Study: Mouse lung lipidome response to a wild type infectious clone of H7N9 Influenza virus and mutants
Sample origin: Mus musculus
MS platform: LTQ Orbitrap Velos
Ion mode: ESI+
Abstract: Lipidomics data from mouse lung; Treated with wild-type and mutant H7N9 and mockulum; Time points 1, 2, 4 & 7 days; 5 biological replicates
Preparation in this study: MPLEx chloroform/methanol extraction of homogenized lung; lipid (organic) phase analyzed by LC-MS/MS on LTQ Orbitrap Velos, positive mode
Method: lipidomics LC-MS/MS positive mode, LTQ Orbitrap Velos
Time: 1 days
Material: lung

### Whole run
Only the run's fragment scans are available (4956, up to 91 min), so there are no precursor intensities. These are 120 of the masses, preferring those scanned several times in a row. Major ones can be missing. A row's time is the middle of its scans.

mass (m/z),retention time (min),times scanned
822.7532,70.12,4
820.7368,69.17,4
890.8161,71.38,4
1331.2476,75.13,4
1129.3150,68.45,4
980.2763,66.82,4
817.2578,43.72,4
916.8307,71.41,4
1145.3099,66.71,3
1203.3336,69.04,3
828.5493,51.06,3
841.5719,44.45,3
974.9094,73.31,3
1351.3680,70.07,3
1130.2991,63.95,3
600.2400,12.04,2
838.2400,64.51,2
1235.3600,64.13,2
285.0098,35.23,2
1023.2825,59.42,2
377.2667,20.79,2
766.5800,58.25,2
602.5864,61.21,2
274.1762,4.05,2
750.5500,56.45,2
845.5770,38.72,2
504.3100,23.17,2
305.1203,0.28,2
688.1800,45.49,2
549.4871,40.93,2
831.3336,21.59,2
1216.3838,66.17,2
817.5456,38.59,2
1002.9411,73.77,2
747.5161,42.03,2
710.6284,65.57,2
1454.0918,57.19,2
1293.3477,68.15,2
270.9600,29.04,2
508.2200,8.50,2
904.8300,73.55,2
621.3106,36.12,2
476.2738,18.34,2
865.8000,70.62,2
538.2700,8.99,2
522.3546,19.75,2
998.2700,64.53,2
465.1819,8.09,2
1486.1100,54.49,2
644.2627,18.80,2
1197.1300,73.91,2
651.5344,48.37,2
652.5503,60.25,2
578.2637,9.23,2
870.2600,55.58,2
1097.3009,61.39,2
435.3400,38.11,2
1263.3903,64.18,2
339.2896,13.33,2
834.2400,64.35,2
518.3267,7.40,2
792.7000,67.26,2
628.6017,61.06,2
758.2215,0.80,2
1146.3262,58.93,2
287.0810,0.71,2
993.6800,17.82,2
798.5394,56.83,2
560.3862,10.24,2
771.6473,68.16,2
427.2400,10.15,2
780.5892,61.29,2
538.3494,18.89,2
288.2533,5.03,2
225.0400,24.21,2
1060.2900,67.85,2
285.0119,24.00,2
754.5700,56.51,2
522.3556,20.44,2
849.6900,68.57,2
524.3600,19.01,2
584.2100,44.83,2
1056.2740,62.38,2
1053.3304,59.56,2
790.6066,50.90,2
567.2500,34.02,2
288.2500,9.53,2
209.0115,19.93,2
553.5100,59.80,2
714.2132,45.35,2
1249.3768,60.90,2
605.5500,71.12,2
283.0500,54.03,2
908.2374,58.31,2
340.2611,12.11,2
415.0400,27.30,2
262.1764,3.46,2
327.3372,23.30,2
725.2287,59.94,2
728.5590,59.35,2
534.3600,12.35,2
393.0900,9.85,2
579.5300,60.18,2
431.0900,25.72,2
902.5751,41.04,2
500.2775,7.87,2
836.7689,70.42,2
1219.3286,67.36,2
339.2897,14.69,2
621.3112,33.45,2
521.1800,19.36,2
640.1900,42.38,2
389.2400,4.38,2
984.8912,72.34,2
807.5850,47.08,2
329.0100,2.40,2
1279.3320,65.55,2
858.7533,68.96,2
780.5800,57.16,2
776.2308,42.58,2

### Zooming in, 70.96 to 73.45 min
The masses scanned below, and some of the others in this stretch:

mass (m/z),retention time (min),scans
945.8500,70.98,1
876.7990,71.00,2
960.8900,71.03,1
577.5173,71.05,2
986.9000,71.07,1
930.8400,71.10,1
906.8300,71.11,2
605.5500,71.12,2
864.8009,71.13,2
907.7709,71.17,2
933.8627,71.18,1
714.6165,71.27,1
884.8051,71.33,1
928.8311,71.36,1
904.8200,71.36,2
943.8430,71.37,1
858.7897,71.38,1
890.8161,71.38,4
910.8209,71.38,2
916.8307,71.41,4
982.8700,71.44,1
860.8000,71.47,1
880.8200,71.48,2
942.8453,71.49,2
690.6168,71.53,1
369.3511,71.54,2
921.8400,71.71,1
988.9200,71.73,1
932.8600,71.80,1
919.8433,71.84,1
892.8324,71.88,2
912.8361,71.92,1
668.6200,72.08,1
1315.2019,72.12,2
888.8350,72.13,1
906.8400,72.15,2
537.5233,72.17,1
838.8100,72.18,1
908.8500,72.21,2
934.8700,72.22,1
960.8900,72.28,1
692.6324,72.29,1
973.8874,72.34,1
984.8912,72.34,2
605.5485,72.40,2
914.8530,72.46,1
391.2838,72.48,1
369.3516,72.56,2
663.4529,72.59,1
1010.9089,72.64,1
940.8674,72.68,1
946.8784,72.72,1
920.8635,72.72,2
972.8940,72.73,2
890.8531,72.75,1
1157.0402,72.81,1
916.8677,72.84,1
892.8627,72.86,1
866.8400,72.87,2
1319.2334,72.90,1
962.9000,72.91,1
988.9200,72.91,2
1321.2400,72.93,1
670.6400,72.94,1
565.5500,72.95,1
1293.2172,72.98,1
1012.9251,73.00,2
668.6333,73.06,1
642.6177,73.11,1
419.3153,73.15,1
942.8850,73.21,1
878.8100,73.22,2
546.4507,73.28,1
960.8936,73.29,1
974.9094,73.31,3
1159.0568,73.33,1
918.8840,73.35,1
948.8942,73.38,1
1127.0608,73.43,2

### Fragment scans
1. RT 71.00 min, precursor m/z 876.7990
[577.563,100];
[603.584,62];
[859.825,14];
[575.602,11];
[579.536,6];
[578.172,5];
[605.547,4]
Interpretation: Ion formula C55H106NO6+; adduct and structure open. A better scan would help confirm this.

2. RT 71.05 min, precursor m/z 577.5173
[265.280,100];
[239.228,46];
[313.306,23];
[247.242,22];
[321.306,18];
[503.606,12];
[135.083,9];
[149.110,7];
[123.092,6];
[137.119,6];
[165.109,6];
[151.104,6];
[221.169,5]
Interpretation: Ion formula C37H69O4+; adduct and structure open. A better scan would help confirm this.

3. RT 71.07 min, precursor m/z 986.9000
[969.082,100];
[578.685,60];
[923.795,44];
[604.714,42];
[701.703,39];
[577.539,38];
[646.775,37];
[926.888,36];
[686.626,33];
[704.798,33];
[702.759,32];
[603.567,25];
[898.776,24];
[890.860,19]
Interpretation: Tentative composition C63H118NO6+. What was isolated is the M+2 isotope of that ion.

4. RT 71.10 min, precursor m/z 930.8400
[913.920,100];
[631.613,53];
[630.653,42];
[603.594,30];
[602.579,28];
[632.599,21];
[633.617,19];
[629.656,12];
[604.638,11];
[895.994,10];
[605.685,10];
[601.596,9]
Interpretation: Tentative composition C59H110NO6+. What was isolated is the M+2 isotope of that ion.

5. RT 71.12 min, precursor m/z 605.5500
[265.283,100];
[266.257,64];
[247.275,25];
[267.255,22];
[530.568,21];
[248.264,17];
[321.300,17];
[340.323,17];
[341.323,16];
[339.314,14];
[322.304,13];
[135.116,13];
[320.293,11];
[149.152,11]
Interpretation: Tentative composition C39H73O4+.

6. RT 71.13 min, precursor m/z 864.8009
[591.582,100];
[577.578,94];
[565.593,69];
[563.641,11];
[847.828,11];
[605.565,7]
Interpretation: Ion formula C54H106NO6+; adduct and structure open. Likely class: Glycerolipids. A better scan would help confirm this.
Peak assignments:
  565.593: C38H77O2+

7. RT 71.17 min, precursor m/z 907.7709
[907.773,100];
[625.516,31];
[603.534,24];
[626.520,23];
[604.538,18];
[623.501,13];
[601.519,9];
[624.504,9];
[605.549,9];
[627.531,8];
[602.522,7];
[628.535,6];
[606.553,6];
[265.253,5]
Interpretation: C57H104NaO6+; most likely C57H104O6 as [M+Na]+. No structure assigned.
Peak assignments:
  907.773: C57H104NaO6+ (precursor)
  627.531: C39H72NaO4+
  625.516: C39H70NaO4+
  623.501: C39H68NaO4+
  265.253: C18H33O+

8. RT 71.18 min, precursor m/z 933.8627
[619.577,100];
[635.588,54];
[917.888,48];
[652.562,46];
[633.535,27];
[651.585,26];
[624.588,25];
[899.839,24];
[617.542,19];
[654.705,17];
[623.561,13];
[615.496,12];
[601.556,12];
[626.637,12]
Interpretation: Tentative composition C58H113N2O6+. Another ion of the same compound would help confirm this.
Peak assignments:
  633.535: C39H71NO5+•
  626.637: C44H82O+•
  623.561: C39H75O5+
  619.577: C39H75N2O3+
  617.542: C39H71NO4+•
  601.556: C40H73O3+

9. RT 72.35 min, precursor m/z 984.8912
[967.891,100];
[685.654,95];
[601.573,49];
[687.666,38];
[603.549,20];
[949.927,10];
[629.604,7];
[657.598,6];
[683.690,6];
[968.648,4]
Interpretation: Ion formula C63H118NO6+; adduct and structure open. A better scan would help confirm this.

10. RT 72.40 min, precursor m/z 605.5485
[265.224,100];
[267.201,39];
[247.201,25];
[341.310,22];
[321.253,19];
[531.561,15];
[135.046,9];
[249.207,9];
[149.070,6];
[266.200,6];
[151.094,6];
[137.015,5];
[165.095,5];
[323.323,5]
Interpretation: Ion formula C39H73O4+; adduct and structure open. A better scan would help confirm this.

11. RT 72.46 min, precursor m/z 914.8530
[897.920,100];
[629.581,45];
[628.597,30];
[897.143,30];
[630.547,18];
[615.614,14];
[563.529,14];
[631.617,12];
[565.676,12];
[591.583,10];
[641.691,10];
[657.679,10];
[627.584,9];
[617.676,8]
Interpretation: Tentative composition C59H112NO5+. A better scan would help confirm this.

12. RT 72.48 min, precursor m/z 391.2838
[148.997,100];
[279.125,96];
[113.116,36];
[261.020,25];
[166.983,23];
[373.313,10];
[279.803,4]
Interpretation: Tentative composition C24H39O4+. A better scan would help confirm this. Much of the strong signal is not assigned to this ion.

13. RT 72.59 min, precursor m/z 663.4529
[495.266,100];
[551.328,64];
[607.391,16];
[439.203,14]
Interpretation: [M+H]+ of C42H63O4P, probably Tris(2,4-di-tert-butylphenyl)phosphate, CC(C)(C)c1ccc(OP(=O)(Oc2ccc(C(C)(C)C)cc2C(C)(C)C)Oc2ccc(C(C)(C)C)cc2C(C)(C)C)c(C(C)(C)C)c1. Likely class: Organic phosphoric acids and derivatives.
Candidates for C42H63O4P [M+H]+, with the chance of each:
  0.80 Tris(2,4-di-tert-butylphenyl)phosphate, CC(C)(C)c1ccc(OP(=O)(Oc2ccc(C(C)(C)C)cc2C(C)(C)C)Oc2ccc(C(C)(C)C)cc2C(C)(C)C)c(C(C)(C)C)c1
  0.04 tris(3,5-ditert-butylphenyl) phosphate, CC(C)(C)c1cc(OP(=O)(Oc2cc(C(C)(C)C)cc(C(C)(C)C)c2)Oc2cc(C(C)(C)C)cc(C(C)(C)C)c2)cc(C(C)(C)C)c1
  0.16 not listed
Peak assignments:
  607.391: C38H56O4P+ loss of C4H8
  551.328: C34H48O4P+
  495.266: C30H40O4P+
  439.203: C26H32O4P+

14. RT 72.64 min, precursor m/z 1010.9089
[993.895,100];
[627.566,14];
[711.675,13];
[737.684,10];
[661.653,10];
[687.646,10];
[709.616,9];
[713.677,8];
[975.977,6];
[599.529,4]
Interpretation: Tentative composition C65H120NO6+.

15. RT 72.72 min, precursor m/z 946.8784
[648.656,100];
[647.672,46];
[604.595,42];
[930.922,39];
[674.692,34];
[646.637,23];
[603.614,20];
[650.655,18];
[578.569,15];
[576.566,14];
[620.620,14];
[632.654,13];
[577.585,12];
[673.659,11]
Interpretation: Tentative composition C60H116NO6+.

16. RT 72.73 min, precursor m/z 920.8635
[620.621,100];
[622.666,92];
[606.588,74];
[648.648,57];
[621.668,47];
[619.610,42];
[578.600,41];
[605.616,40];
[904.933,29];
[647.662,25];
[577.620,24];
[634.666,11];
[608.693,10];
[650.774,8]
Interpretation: Tentative composition C58H114NO6+.

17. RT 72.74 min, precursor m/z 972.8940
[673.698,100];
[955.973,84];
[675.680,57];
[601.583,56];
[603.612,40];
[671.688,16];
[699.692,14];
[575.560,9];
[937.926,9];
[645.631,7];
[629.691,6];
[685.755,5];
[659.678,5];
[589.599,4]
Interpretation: Tentative composition C62H118NO6+.

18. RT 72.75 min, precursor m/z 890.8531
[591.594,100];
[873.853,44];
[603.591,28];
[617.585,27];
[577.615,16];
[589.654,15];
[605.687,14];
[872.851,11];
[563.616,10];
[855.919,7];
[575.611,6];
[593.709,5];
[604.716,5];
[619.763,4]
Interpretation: Ion formula C57H112NO5+; adduct and structure open.
Peak assignments:
  617.585: C41H77O3+
  575.611: C40H79O+
  563.616: C39H79O+

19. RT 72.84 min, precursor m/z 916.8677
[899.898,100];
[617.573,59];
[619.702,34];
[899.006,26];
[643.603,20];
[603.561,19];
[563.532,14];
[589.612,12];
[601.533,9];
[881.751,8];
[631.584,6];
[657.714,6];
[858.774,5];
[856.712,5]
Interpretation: Tentative composition C59H114NO5+. A better scan would help confirm this.

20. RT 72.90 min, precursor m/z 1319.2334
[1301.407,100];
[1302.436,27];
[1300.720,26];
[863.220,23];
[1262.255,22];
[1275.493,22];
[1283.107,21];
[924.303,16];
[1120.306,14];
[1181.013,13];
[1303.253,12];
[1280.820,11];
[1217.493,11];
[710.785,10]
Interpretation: Tentative composition C90H160NO4+. Another ion of the same compound would help confirm this. Much of the strong signal is not assigned to this ion.

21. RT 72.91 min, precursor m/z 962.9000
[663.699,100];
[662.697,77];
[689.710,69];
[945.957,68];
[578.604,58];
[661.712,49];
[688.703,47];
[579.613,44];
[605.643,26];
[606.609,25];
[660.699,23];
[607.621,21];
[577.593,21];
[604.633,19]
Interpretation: Tentative composition C61H118NO6+. What was isolated is the M+2 isotope of that ion.

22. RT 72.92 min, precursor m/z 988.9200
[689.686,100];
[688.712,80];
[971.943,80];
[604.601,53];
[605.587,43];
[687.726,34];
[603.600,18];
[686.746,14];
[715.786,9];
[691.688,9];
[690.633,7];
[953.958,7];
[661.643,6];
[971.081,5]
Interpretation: Tentative composition C63H122NO6+. A better scan would help confirm this.

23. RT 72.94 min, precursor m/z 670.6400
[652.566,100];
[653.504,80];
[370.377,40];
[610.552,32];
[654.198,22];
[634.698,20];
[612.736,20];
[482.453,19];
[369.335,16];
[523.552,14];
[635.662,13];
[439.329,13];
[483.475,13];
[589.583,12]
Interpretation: Tentative composition C45H82NO2+. What was isolated is the M+2 isotope of that ion.

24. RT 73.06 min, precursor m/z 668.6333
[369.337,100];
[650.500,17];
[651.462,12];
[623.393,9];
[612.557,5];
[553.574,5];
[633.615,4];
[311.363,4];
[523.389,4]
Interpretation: Tentative composition C45H82NO2+.

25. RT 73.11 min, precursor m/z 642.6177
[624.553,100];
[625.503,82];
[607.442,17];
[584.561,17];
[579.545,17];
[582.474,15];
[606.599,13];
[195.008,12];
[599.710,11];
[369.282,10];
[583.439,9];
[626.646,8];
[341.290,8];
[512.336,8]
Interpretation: Tentative composition C43H80NO2+.

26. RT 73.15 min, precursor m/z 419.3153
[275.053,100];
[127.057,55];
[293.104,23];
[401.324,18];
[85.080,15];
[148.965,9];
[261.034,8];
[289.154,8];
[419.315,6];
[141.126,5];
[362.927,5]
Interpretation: Ion formula C26H43O4+; adduct and structure open. A better scan would help confirm this. Much of the strong signal is not assigned to this ion.

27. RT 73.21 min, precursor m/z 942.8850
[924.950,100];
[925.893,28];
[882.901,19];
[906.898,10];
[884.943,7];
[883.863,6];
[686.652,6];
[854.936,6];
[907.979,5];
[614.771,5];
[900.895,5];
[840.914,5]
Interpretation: Tentative composition C61H116NO5+. Another ion of the same compound would help confirm this.

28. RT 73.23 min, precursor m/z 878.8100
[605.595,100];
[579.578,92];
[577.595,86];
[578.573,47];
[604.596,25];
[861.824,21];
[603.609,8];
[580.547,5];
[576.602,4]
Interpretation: Ion formula C55H106NO6+; adduct and structure open. What was isolated is the M+2 isotope of that ion.

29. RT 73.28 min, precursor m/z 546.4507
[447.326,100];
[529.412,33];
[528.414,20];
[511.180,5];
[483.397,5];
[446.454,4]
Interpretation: Tentative composition C34H60NO4+. A better scan would help confirm this. Much of the strong signal is not assigned to this ion.

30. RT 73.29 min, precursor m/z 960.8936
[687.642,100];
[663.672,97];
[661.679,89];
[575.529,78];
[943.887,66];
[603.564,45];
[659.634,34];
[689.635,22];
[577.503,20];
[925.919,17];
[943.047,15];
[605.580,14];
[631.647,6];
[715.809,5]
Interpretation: Tentative composition C61H118NO6+.

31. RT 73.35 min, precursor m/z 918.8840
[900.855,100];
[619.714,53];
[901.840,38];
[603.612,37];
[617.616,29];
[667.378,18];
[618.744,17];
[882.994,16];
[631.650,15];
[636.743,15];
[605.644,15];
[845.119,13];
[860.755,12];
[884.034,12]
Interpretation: Tentative composition C59H116NO5+.

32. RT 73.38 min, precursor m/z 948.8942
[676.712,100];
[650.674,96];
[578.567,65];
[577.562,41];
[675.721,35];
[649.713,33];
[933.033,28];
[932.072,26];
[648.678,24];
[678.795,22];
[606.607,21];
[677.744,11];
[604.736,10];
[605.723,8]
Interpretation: Tentative composition C60H118NO6+.

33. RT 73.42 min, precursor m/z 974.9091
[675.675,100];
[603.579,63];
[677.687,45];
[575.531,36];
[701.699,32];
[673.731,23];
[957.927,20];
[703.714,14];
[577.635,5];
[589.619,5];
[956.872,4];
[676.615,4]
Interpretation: Tentative composition C62H120NO6+.

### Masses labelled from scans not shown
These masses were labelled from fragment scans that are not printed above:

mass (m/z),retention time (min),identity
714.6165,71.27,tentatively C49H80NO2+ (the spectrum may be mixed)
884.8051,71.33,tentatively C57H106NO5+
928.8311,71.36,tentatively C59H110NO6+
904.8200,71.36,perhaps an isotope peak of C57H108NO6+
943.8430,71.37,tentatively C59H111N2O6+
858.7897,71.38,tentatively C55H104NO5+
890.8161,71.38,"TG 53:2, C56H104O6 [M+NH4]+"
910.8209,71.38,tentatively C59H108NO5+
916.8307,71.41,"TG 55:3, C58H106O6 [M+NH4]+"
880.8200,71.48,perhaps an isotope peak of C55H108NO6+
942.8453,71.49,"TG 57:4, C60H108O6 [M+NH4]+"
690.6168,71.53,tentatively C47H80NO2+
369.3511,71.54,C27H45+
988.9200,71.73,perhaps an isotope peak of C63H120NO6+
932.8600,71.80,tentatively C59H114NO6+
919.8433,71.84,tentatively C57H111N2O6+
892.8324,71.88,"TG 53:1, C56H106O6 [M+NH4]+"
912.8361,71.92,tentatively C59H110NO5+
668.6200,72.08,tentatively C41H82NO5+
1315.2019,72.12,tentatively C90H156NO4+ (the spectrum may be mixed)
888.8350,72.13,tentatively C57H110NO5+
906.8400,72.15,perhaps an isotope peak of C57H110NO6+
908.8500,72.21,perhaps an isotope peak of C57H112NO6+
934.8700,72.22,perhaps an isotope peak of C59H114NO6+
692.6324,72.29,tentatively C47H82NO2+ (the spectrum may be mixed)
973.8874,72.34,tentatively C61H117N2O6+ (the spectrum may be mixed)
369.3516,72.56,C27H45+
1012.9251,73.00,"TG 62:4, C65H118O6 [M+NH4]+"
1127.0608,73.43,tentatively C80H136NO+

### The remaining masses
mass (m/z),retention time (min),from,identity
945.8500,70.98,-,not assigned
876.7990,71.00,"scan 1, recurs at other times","probably C55H106NO6+ (perhaps background, or a peak's tail)"
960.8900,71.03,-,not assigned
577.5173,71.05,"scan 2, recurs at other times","probably C37H69O4+ (perhaps background, or a peak's tail)"
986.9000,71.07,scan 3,perhaps an isotope peak of C63H118NO6+
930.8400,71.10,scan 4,perhaps an isotope peak of C59H110NO6+
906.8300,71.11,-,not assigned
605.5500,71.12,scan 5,tentatively C39H73O4+
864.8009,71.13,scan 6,probably C54H106NO6+
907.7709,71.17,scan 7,probably C57H104O6 [M+Na]+
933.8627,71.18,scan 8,tentatively C58H113N2O6+
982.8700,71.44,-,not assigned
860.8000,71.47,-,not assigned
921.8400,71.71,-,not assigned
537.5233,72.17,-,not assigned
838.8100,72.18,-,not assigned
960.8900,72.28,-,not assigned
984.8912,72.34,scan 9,probably C63H118NO6+
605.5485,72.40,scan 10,probably C39H73O4+
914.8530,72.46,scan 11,tentatively C59H112NO5+
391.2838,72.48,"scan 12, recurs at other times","tentatively C24H39O4+ (the spectrum may be mixed) (perhaps background, or a peak's tail)"
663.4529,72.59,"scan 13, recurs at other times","likely Tris(2,4-di-tert-butylphenyl)phosphate, C42H63O4P [M+H]+, usually a lab contaminant (perhaps background, or a peak's tail)"
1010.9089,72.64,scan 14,tentatively C65H120NO6+
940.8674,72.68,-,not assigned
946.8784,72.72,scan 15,tentatively C60H116NO6+
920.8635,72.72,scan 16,tentatively C58H114NO6+
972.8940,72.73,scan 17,tentatively C62H118NO6+
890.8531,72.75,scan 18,C57H112NO5+
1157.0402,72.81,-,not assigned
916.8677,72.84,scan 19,tentatively C59H114NO5+
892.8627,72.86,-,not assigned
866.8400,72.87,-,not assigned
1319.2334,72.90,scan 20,tentatively C90H160NO4+ (the spectrum may be mixed)
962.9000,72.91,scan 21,perhaps an isotope peak of C61H118NO6+
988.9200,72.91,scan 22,tentatively C63H122NO6+
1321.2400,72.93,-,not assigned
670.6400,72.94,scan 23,perhaps an isotope peak of C45H82NO2+
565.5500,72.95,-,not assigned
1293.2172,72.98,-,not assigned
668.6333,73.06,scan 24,tentatively C45H82NO2+
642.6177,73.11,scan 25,tentatively C43H80NO2+
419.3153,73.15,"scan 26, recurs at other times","probably C26H43O4+ (the spectrum may be mixed) (perhaps background, or a peak's tail)"
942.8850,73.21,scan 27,tentatively C61H116NO5+
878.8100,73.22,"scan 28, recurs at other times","perhaps an isotope peak of C55H106NO6+ (perhaps background, or a peak's tail)"
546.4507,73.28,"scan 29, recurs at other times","tentatively C34H60NO4+ (the spectrum may be mixed) (perhaps background, or a peak's tail)"
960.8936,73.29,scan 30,tentatively C61H118NO6+
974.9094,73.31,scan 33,tentatively C62H120NO6+
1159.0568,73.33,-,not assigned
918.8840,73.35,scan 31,tentatively C59H116NO5+
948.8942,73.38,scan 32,tentatively C60H118NO6+